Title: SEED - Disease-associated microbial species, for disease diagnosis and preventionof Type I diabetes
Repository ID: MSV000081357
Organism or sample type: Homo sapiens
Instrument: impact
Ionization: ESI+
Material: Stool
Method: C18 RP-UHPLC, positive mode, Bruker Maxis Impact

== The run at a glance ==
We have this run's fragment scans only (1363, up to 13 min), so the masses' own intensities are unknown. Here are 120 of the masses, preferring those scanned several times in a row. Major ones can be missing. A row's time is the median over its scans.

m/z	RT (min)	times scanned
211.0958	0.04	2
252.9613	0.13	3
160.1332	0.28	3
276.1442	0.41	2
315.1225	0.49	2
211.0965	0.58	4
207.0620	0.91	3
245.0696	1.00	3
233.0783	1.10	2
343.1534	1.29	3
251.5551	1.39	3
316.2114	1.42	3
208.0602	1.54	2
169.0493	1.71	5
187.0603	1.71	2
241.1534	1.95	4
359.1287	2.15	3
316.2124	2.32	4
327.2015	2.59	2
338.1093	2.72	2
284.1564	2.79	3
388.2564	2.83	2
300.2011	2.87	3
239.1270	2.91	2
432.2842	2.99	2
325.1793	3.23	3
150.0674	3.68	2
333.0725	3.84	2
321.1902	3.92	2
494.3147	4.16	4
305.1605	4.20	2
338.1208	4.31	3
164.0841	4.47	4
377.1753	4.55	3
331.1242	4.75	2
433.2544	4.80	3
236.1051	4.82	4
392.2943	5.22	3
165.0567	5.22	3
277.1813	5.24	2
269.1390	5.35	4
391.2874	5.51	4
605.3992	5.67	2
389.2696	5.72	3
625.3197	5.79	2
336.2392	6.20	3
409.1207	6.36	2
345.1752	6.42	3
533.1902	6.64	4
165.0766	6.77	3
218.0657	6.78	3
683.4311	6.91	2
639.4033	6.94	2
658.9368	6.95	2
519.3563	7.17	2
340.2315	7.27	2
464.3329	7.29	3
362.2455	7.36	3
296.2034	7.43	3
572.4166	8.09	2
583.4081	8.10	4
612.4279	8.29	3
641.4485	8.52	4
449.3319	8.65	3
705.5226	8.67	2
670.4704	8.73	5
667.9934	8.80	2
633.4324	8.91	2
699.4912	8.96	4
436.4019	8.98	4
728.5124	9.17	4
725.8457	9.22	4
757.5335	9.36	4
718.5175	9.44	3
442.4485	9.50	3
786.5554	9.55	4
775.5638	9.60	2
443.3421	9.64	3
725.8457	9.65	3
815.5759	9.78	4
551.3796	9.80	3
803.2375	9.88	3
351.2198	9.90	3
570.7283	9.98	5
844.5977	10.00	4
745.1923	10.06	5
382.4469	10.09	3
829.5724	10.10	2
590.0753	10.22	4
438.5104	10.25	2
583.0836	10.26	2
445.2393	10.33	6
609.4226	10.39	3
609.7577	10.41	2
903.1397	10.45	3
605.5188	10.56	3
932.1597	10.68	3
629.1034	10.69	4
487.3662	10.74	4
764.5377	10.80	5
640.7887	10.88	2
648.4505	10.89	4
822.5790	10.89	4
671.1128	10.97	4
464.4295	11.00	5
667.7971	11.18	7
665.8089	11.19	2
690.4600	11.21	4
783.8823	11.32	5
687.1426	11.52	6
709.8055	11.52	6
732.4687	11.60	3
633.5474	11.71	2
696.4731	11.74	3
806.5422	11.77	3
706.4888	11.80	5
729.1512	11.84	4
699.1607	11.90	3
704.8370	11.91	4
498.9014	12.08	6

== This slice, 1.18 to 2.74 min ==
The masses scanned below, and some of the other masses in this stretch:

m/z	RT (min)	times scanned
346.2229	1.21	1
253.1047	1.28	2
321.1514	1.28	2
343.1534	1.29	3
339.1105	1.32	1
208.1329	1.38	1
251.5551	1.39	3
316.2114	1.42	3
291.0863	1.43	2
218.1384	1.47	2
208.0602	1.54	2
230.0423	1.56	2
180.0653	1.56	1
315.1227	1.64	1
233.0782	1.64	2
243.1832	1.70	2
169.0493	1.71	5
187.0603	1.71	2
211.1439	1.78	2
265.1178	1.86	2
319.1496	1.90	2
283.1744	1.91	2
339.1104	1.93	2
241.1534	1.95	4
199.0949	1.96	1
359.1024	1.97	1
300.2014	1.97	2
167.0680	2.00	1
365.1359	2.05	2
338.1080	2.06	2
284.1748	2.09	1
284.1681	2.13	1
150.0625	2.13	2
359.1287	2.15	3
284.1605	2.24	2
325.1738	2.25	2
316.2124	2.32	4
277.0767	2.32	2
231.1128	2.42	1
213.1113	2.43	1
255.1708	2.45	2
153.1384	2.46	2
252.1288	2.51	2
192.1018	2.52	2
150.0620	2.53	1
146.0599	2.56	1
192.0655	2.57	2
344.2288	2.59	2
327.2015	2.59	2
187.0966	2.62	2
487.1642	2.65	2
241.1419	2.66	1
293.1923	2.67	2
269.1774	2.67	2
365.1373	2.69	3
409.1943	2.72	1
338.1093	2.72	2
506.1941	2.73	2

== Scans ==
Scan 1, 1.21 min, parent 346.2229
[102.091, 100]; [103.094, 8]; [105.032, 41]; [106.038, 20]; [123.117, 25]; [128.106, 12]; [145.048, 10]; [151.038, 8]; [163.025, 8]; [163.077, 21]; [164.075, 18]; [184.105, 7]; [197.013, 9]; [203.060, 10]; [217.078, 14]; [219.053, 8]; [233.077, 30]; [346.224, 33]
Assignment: Likely formula C17H31NO6 ([M+H]+, ion C17H32NO6+).
Candidates for C17H31NO6 [M+H]+, with the chance of each:
- 14% CC1(C)CC(OC(=O)CCC(=O)OCCO)CC(C)(C)N1CCO (in silico)
- 4% CC1(C)CC(OCCOC(=O)CCC(=O)O)CC(C)(C)N1CCO (in silico)
- 82% not listed
Peak formulas, by exact mass:
- 102.091 C5H12NO+
- 105.032 C7H5O+
- 123.117 C9H15+
- 128.106 C7H14NO+
- 145.048 C6H9O4+
- 151.038 C8H7O3+
- 163.077 C10H11O2+
- 346.224 precursor

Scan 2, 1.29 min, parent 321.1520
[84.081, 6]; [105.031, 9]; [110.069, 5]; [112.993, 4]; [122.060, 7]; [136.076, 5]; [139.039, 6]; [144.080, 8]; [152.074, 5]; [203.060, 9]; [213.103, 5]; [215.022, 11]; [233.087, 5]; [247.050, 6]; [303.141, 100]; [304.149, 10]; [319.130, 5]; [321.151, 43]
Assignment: Precursor loses H2O to 303.141. Fragments with one fitting formula: 84.081 C5H10N+.

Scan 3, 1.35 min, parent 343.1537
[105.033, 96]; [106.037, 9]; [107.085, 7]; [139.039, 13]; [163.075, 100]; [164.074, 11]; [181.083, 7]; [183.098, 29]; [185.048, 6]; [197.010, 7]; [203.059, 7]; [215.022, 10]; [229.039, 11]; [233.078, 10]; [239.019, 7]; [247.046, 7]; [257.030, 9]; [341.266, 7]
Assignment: [M+H]+ of C20H22O5; probably Di(propylene glycol) dibenzoate, CC(COCC(C)OC(=O)c1ccccc1)OC(=O)c1ccccc1 or a near isomer.
Candidates for C20H22O5 [M+H]+, with the chance of each:
- 47% Di(propylene glycol) dibenzoate, CC(COCC(C)OC(=O)c1ccccc1)OC(=O)c1ccccc1
- 13% 2-(2-benzoyloxypropoxy)propyl benzoate, CC(COC(=O)c1ccccc1)OCC(C)OC(=O)c1ccccc1
- 10% 3-(3-benzoyloxypropoxy)propyl benzoate, O=C(OCCCOCCCOC(=O)c1ccccc1)c1ccccc1
- 4% 3-(2-benzoyloxypropoxy)propyl benzoate, CC(COCCCOC(=O)c1ccccc1)OC(=O)c1ccccc1
- 26% not listed
Peak formulas, by exact mass:
- 105.033 C7H5O+
- 107.085 C8H11+
- 139.039 C7H7O3+
- 163.075 C10H11O2+
- 233.078 C13H13O4+

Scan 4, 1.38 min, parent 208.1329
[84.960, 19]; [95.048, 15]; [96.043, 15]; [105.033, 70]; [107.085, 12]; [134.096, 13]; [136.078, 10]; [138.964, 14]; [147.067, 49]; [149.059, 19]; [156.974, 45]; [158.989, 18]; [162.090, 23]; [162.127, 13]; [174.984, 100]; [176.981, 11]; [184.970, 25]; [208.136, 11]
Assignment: Ion formula probably C12H18NO2+.

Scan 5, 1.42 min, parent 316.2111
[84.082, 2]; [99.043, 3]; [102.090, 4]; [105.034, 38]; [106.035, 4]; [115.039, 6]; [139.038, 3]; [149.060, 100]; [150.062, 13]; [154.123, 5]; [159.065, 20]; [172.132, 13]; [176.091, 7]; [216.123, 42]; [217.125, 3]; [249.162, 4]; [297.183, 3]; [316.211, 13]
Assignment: [M+H]+ of C16H29NO5; a weak lead is COC(=O)CCC(=O)OCCN1C(C)(C)CC(O)CC1(C)C or something close to it.
Candidates for C16H29NO5 [M+H]+, with the chance of each:
- 41% COC(=O)CCC(=O)OCCN1C(C)(C)CC(O)CC1(C)C
- 7% C=C(CC(=O)OC)OOCCN1C(C)(C)CC(O)CC1(C)C
- 5% COC(=O)CCC(=O)OCCN1C(C)(C)CCC(O)C1(C)C
- 47% not listed
Peak formulas, by exact mass:
- 105.034 C7H5O+
- 115.039 C5H7O3+
- 149.060 C9H9O2+
- 154.123 C9H16NO+
- 159.065 C7H11O4+
- 172.132 C9H18NO2+
- 176.091 C7H14NO4+
- 216.123 C10H18NO4+
- 316.211 precursor

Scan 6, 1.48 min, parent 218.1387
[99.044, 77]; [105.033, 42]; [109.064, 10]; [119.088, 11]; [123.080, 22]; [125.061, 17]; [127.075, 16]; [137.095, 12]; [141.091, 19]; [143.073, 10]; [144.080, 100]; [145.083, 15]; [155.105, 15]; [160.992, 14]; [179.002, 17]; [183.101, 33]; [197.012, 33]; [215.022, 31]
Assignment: Ion formula C10H20NO4+; adduct and structure open.
Peak formulas, by exact mass:
- 99.044 C5H7O2+
- 105.033 C7H5O+
- 109.064 C7H9O+
- 123.080 C8H11O+
- 125.061 C7H9O2+
- 127.075 C7H11O2+
- 137.095 C9H13O+
- 141.091 C8H13O2+
- 155.105 C9H15O2+
- 183.101 C10H15O3+

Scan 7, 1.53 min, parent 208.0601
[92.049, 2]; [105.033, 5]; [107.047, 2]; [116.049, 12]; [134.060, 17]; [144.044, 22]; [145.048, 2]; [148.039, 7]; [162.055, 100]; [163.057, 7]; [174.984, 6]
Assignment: Likely formula C10H9NO4 ([M+H]+, ion C10H10NO4+). This scan alone may not settle the call.
Candidates for C10H9NO4 [M+H]+, with the chance of each:
- 12% 2-(7-hydroxy-2-oxo-1,3-dihydroindol-3-yl)acetic acid, O=C(O)CC1C(=O)Nc2c(O)cccc21
- 4% 2-(6-hydroxy-2-oxo-1,3-dihydroindol-3-yl)acetic acid, O=C(O)CC1C(=O)Nc2cc(O)ccc21
- 3% 2-(5-hydroxy-2-oxo-1,3-dihydroindol-3-yl)acetic acid, O=C(O)CC1C(=O)Nc2ccc(O)cc21 (in silico)
- 81% not listed
Peak formulas, by exact mass:
- 105.033 C7H5O+
- 116.049 C8H6N+
- 134.060 C8H8NO+
- 144.044 C9H6NO+
- 148.039 C8H6NO2+
- 162.055 C9H8NO2+

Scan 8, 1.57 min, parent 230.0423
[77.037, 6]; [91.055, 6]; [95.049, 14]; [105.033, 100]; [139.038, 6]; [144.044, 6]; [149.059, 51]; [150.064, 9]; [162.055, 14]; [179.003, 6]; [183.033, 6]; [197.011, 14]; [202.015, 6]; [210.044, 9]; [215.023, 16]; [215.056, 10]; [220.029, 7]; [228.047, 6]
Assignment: Appears at about the same time as scan 7, and together they fit one molecule, C10H9NO4, as [M+H]+ there and [M+Na]+ here. That would make the ion C10H9NNaO4+.
Peak formulas, by exact mass:
- 91.055 C7H7+
- 95.049 C6H7O+
- 105.033 C7H5O+
- 149.059 C9H9O2+
- 162.055 C9H8NO2+

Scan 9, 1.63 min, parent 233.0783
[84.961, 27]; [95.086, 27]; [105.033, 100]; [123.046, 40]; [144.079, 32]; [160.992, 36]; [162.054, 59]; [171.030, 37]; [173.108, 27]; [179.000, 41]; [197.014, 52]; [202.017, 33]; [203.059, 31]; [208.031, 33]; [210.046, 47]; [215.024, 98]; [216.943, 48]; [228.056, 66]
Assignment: Ion formula C11H14NaO4+; adduct and structure open. This ion alone may not settle the call. Much of the strong signal is not assigned to this ion.

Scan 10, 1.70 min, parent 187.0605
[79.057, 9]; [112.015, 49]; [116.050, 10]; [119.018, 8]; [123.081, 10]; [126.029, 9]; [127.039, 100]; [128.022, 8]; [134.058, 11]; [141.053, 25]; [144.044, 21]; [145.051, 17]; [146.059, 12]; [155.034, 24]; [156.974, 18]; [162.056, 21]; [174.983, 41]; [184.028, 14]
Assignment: Likely formula C8H10O5 ([M+H]+, ion C8H11O5+).
Candidates for C8H10O5 [M+H]+, with the chance of each:
- 9% COC1=CC(=O)C(OC)(OC)C1=O (in silico)
- 3% COC1=CC(=O)C(O)C(OC)C1=O (in silico)
- 88% not listed
Peak formulas, by exact mass:
- 127.039 C6H7O3+
- 141.053 C7H9O3+
- 145.051 C6H9O4+
- 155.034 C7H7O4+

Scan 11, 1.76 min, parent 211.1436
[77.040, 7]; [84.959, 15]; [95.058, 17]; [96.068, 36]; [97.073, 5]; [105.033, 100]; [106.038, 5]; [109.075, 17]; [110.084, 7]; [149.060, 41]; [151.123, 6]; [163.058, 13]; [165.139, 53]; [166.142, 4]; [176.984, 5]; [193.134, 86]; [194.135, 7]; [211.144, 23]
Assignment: Likely formula C11H18N2O2 ([M+H]+, ion C11H19N2O2+).
Candidates for C11H18N2O2 [M+H]+, with the chance of each:
- 14% 8-(1H-imidazol-2-yl)octanoic acid, O=C(O)CCCCCCCc1ncc[nH]1
- 7% 8-(1H-imidazol-5-yl)octanoic acid, O=C(O)CCCCCCCc1cnc[nH]1
- 4% 7-(1-methylimidazol-2-yl)heptanoic acid, Cn1ccnc1CCCCCCC(=O)O
- 75% not listed
Peak formulas, by exact mass:
- 77.040 C6H5+
- 95.058 C5H7N2+
- 105.033 C7H5O+
- 109.075 C6H9N2+
- 151.123 C9H15N2+
- 165.139 C10H17N2+
- 193.134 C11H17N2O+
- 211.144 precursor

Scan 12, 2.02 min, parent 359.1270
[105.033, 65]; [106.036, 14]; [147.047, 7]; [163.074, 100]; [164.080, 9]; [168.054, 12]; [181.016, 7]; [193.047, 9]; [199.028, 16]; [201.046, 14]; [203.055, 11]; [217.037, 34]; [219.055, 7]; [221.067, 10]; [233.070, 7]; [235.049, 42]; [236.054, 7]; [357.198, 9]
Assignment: Ranked ion formulas (unconfirmed): C15H23N2O6S+ 0.09.

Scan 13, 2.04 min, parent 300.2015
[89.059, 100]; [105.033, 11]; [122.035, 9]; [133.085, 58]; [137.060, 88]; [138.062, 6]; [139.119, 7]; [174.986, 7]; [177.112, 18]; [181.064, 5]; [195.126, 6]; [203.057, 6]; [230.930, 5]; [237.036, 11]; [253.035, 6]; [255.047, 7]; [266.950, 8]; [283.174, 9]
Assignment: Likely Hexaethylene glycol, OCCOCCOCCOCCOCCOCCO (C12H26O7, [M+NH4]+). Likely class: Organooxygen compounds.
Candidates for C12H26O7 [M+NH4]+, with the chance of each:
- 89% Hexaethylene glycol, OCCOCCOCCOCCOCCOCCO
- 11% not listed
Peak formulas, by exact mass:
- 89.059 C4H9O2+
- 105.033 C7H5O+
- 133.085 C6H13O3+
- 137.060 C8H9O2+
- 283.174 C12H27O7+

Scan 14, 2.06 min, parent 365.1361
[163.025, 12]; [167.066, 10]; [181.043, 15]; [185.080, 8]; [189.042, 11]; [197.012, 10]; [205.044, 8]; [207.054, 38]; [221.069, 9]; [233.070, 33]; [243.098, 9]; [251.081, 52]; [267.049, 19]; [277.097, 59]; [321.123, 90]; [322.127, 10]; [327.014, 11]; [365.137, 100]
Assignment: Ion formula C20H22NaO5+; adduct and structure open. This ion alone may not settle the call. Much of the strong signal is not assigned to this ion.

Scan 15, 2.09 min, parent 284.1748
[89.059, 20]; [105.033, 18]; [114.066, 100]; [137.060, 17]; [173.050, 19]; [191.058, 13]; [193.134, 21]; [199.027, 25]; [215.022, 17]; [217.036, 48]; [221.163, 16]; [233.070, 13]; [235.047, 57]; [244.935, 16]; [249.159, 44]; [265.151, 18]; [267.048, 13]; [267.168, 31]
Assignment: Fragments with one fitting formula: 89.059 C4H9O2+.

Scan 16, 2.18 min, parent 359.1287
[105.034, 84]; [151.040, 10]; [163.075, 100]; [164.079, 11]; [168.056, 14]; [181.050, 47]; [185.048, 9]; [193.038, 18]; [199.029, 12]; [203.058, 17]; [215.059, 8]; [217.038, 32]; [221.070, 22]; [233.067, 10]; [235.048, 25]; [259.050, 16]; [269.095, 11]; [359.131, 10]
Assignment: No confident match or formula.

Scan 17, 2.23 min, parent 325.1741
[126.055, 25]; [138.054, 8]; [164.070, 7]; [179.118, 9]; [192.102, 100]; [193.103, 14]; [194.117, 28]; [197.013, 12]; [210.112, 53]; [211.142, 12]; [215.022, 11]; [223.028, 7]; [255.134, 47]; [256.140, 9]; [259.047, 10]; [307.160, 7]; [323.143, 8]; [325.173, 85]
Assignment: Reads as calcium adduct ion (CaC16H31NOS+).

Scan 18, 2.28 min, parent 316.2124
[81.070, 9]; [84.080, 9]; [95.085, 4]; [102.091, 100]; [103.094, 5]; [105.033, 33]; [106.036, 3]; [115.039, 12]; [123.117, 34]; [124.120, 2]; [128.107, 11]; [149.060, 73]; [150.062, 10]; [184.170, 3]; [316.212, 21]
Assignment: Likely formula C16H29NO5 ([M+H]+, ion C16H30NO5+). Likely class: Fatty Acyls.
Candidates for C16H29NO5 [M+H]+, with the chance of each:
- 21% COC(=O)CCC(=O)OCCN1C(C)(C)CC(O)CC1(C)C
- 6% COC(=O)CCC(=O)OC1CC(C)(C)N(CCO)C(C)(C)C1 (in silico)
- 73% not listed
Peak formulas, by exact mass:
- 81.070 C6H9+
- 84.080 C5H10N+
- 95.085 C7H11+
- 102.091 C5H12NO+
- 105.033 C7H5O+
- 115.039 C5H7O3+
- 123.117 C9H15+
- 128.107 C7H14NO+
- 149.060 C9H9O2+
- 316.212 precursor

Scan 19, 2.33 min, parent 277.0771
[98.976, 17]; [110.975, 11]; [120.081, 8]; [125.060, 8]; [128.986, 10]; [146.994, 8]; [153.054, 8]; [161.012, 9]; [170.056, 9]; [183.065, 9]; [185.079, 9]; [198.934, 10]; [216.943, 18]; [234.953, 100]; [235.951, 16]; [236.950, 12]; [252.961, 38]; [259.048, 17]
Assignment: Ion formula probably C12H13N4O2S+. This scan alone may not settle the call. Much of the strong signal is not assigned to this ion.

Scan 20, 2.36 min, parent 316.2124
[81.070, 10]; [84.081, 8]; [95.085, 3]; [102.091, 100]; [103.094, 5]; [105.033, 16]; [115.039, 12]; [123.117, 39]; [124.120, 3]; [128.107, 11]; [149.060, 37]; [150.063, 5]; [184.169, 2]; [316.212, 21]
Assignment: Likely formula C16H29NO5 ([M+H]+, ion C16H30NO5+).
Candidates for C16H29NO5 [M+H]+, with the chance of each:
- 21% COC(=O)CCC(=O)OCCN1C(C)(C)CC(O)CC1(C)C
- 6% COC(=O)CCC(=O)OC1CC(C)(C)N(CCO)C(C)(C)C1 (in silico)
- 73% not listed
Peak formulas, by exact mass:
- 81.070 C6H9+
- 84.081 C5H10N+
- 102.091 C5H12NO+
- 105.033 C7H5O+
- 115.039 C5H7O3+
- 123.117 C9H15+
- 128.107 C7H14NO+
- 149.060 C9H9O2+
- 316.212 precursor

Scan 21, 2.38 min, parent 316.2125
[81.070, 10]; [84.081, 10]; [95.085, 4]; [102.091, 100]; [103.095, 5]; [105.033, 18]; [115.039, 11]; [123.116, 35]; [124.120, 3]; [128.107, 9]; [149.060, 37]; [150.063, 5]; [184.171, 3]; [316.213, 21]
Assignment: Likely formula C16H29NO5 ([M+H]+, ion C16H30NO5+). Likely class: Fatty Acyls.
Candidates for C16H29NO5 [M+H]+, with the chance of each:
- 21% COC(=O)CCC(=O)OCCN1C(C)(C)CC(O)CC1(C)C
- 6% COC(=O)CCC(=O)OC1CC(C)(C)N(CCO)C(C)(C)C1 (in silico)
- 73% not listed
Peak formulas, by exact mass:
- 81.070 C6H9+
- 84.081 C5H10N+
- 102.091 C5H12NO+
- 105.033 C7H5O+
- 115.039 C5H7O3+
- 123.116 C9H15+
- 128.107 C7H14NO+
- 149.060 C9H9O2+
- 316.213 precursor

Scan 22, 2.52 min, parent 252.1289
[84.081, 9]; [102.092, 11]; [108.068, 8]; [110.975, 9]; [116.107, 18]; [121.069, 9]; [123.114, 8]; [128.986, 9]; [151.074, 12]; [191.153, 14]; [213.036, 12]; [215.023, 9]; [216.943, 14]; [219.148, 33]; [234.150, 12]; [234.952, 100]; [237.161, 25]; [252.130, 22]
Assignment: Fragments with one fitting formula: 84.081 C5H10N+.

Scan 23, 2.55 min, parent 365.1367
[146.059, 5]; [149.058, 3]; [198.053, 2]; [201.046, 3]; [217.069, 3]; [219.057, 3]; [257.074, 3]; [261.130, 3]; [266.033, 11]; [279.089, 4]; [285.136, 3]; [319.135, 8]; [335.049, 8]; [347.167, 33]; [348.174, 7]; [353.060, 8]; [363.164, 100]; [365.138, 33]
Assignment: Ion formula probably C20H22NaO5+. This ion alone may not settle the call. Much of the strong signal is not assigned to this ion.

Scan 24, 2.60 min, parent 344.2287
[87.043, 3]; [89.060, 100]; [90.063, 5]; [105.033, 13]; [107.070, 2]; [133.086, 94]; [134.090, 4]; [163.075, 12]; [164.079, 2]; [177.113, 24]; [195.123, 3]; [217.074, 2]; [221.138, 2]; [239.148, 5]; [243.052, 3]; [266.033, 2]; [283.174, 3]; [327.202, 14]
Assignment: [M+NH4]+ of C14H30O8: heptaethylene glycol, OCCOCCOCCOCCOCCOCCOCCO. Likely class: Organooxygen compounds.
Candidates for C14H30O8 [M+NH4]+, with the chance of each:
- 94% heptaethylene glycol, OCCOCCOCCOCCOCCOCCOCCO
- 6% not listed
Peak formulas, by exact mass:
- 89.060 C4H9O2+
- 105.033 C7H5O+
- 133.086 C6H13O3+
- 163.075 C10H11O2+
- 177.113 C8H17O4+
- 239.148 C10H23O6+
- 327.202 C14H31O8+

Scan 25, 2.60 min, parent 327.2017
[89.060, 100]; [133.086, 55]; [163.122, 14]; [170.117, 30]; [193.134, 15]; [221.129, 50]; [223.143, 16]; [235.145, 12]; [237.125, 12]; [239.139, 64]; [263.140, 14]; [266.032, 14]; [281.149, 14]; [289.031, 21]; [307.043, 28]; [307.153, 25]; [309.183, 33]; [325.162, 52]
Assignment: Comes out with scan 24, and the two masses fit one molecule, C14H30O8, as [M+NH4]+ there and [M+H]+ here. Tentatively heptaethylene glycol, OCCOCCOCCOCCOCCOCCOCCO (C14H30O8, [M+H]+). Much of the strong signal is not assigned to this ion.

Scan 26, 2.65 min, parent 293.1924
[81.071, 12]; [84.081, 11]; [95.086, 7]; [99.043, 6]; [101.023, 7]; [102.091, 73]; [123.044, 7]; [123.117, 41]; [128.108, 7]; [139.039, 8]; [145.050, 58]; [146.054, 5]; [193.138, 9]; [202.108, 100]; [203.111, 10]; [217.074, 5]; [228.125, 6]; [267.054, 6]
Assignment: Fragments with one fitting formula: 84.081 C5H10N+, 81.071 C6H9+.

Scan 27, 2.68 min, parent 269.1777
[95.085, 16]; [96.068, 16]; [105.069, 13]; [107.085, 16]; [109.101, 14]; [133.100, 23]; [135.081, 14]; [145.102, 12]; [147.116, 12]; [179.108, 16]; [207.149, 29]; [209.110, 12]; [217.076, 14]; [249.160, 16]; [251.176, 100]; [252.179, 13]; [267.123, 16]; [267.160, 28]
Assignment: Not annotated.

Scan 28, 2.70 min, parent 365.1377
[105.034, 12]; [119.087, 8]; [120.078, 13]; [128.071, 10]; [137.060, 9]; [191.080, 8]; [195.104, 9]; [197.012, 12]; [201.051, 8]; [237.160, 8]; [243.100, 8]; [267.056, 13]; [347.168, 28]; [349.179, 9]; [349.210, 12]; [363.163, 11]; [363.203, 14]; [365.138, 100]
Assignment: Ion formula probably C20H22NaO5+. This ion alone may not settle the call.

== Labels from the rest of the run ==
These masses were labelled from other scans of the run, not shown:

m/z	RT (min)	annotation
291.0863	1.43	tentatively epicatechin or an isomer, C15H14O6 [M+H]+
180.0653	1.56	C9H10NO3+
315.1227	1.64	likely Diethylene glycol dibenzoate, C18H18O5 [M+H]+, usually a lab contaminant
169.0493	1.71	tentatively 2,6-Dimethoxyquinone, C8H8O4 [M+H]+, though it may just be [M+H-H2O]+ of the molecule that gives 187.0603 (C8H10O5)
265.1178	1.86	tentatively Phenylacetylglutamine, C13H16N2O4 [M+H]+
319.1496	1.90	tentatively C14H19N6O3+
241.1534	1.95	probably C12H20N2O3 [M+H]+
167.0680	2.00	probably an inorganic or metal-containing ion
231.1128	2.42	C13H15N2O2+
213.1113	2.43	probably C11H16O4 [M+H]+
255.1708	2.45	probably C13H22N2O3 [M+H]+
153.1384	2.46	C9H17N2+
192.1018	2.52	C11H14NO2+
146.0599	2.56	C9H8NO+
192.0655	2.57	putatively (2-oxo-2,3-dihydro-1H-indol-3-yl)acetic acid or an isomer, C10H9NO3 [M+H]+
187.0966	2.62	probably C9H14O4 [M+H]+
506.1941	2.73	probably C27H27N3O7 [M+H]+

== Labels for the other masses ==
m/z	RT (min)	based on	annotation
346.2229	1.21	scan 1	probably C17H31NO6 [M+H]+
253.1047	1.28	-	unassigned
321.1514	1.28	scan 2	unassigned
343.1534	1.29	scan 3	likely Di(propylene glycol) dibenzoate or an isomer, C20H22O5 [M+H]+, usually a lab contaminant
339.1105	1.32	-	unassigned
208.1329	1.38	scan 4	tentatively C12H18NO2+
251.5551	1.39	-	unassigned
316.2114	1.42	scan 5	tentatively COC(=O)CCC(=O)OCCN1C(C)(C)CC(O)CC1(C)C or an isomer, C16H29NO5 [M+H]+, usually a lab contaminant
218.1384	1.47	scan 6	C10H20NO4+
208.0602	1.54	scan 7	probably C10H9NO4 [M+H]+
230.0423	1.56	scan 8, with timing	probably [M+Na]+ of the molecule that gives 208.0602 (C10H9NO4)
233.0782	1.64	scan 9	probably C11H14NaO4+ (the spectrum may be mixed)
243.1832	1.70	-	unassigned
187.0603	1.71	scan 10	probably C8H10O5 [M+H]+
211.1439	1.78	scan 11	probably C11H18N2O2 [M+H]+
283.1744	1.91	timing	probably [M+H]+ of the molecule that gives 300.2014 (likely Hexaethylene glycol), usually a lab contaminant
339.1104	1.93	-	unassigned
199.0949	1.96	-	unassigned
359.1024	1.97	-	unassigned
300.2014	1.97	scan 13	likely Hexaethylene glycol, C12H26O7 [M+NH4]+, usually a lab contaminant
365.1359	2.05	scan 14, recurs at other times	probably C20H22NaO5+ (the spectrum may be mixed) (perhaps background, or a peak's tail)
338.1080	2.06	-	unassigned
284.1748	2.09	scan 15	unassigned
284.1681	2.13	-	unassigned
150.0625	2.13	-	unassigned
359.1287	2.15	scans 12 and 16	unassigned
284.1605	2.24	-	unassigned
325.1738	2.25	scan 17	probably a calcium adduct ion
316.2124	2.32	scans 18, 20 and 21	probably C16H29NO5 [M+H]+
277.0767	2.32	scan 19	tentatively C12H13N4O2S+ (the spectrum may be mixed)
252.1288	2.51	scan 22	unassigned
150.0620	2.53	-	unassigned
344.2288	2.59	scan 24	heptaethylene glycol, C14H30O8 [M+NH4]+, usually a lab contaminant
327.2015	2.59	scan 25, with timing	probably [M+H]+ of the molecule that gives 344.2288 (heptaethylene glycol), usually a lab contaminant
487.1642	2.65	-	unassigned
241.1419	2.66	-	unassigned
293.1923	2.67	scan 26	unassigned
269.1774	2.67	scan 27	unassigned
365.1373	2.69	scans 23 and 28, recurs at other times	tentatively C20H22NaO5+ (the spectrum may be mixed) (perhaps background, or a peak's tail)
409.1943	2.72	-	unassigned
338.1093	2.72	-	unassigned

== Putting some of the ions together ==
- At 1.54 min, 2 masses probably come from one molecule, C10H9NO4: 208.0602 [M+H]+ and 230.0423 [M+Na]+.
- At 1.97 min, 2 masses probably come from one molecule, likely Hexaethylene glycol (C12H26O7), usually a lab contaminant: 300.2014 [M+NH4]+ and 283.1744 [M+H]+.
- At 2.59 min, 2 masses probably come from one molecule, heptaethylene glycol (C14H30O8), usually a lab contaminant: 344.2288 [M+NH4]+ and 327.2015 [M+H]+.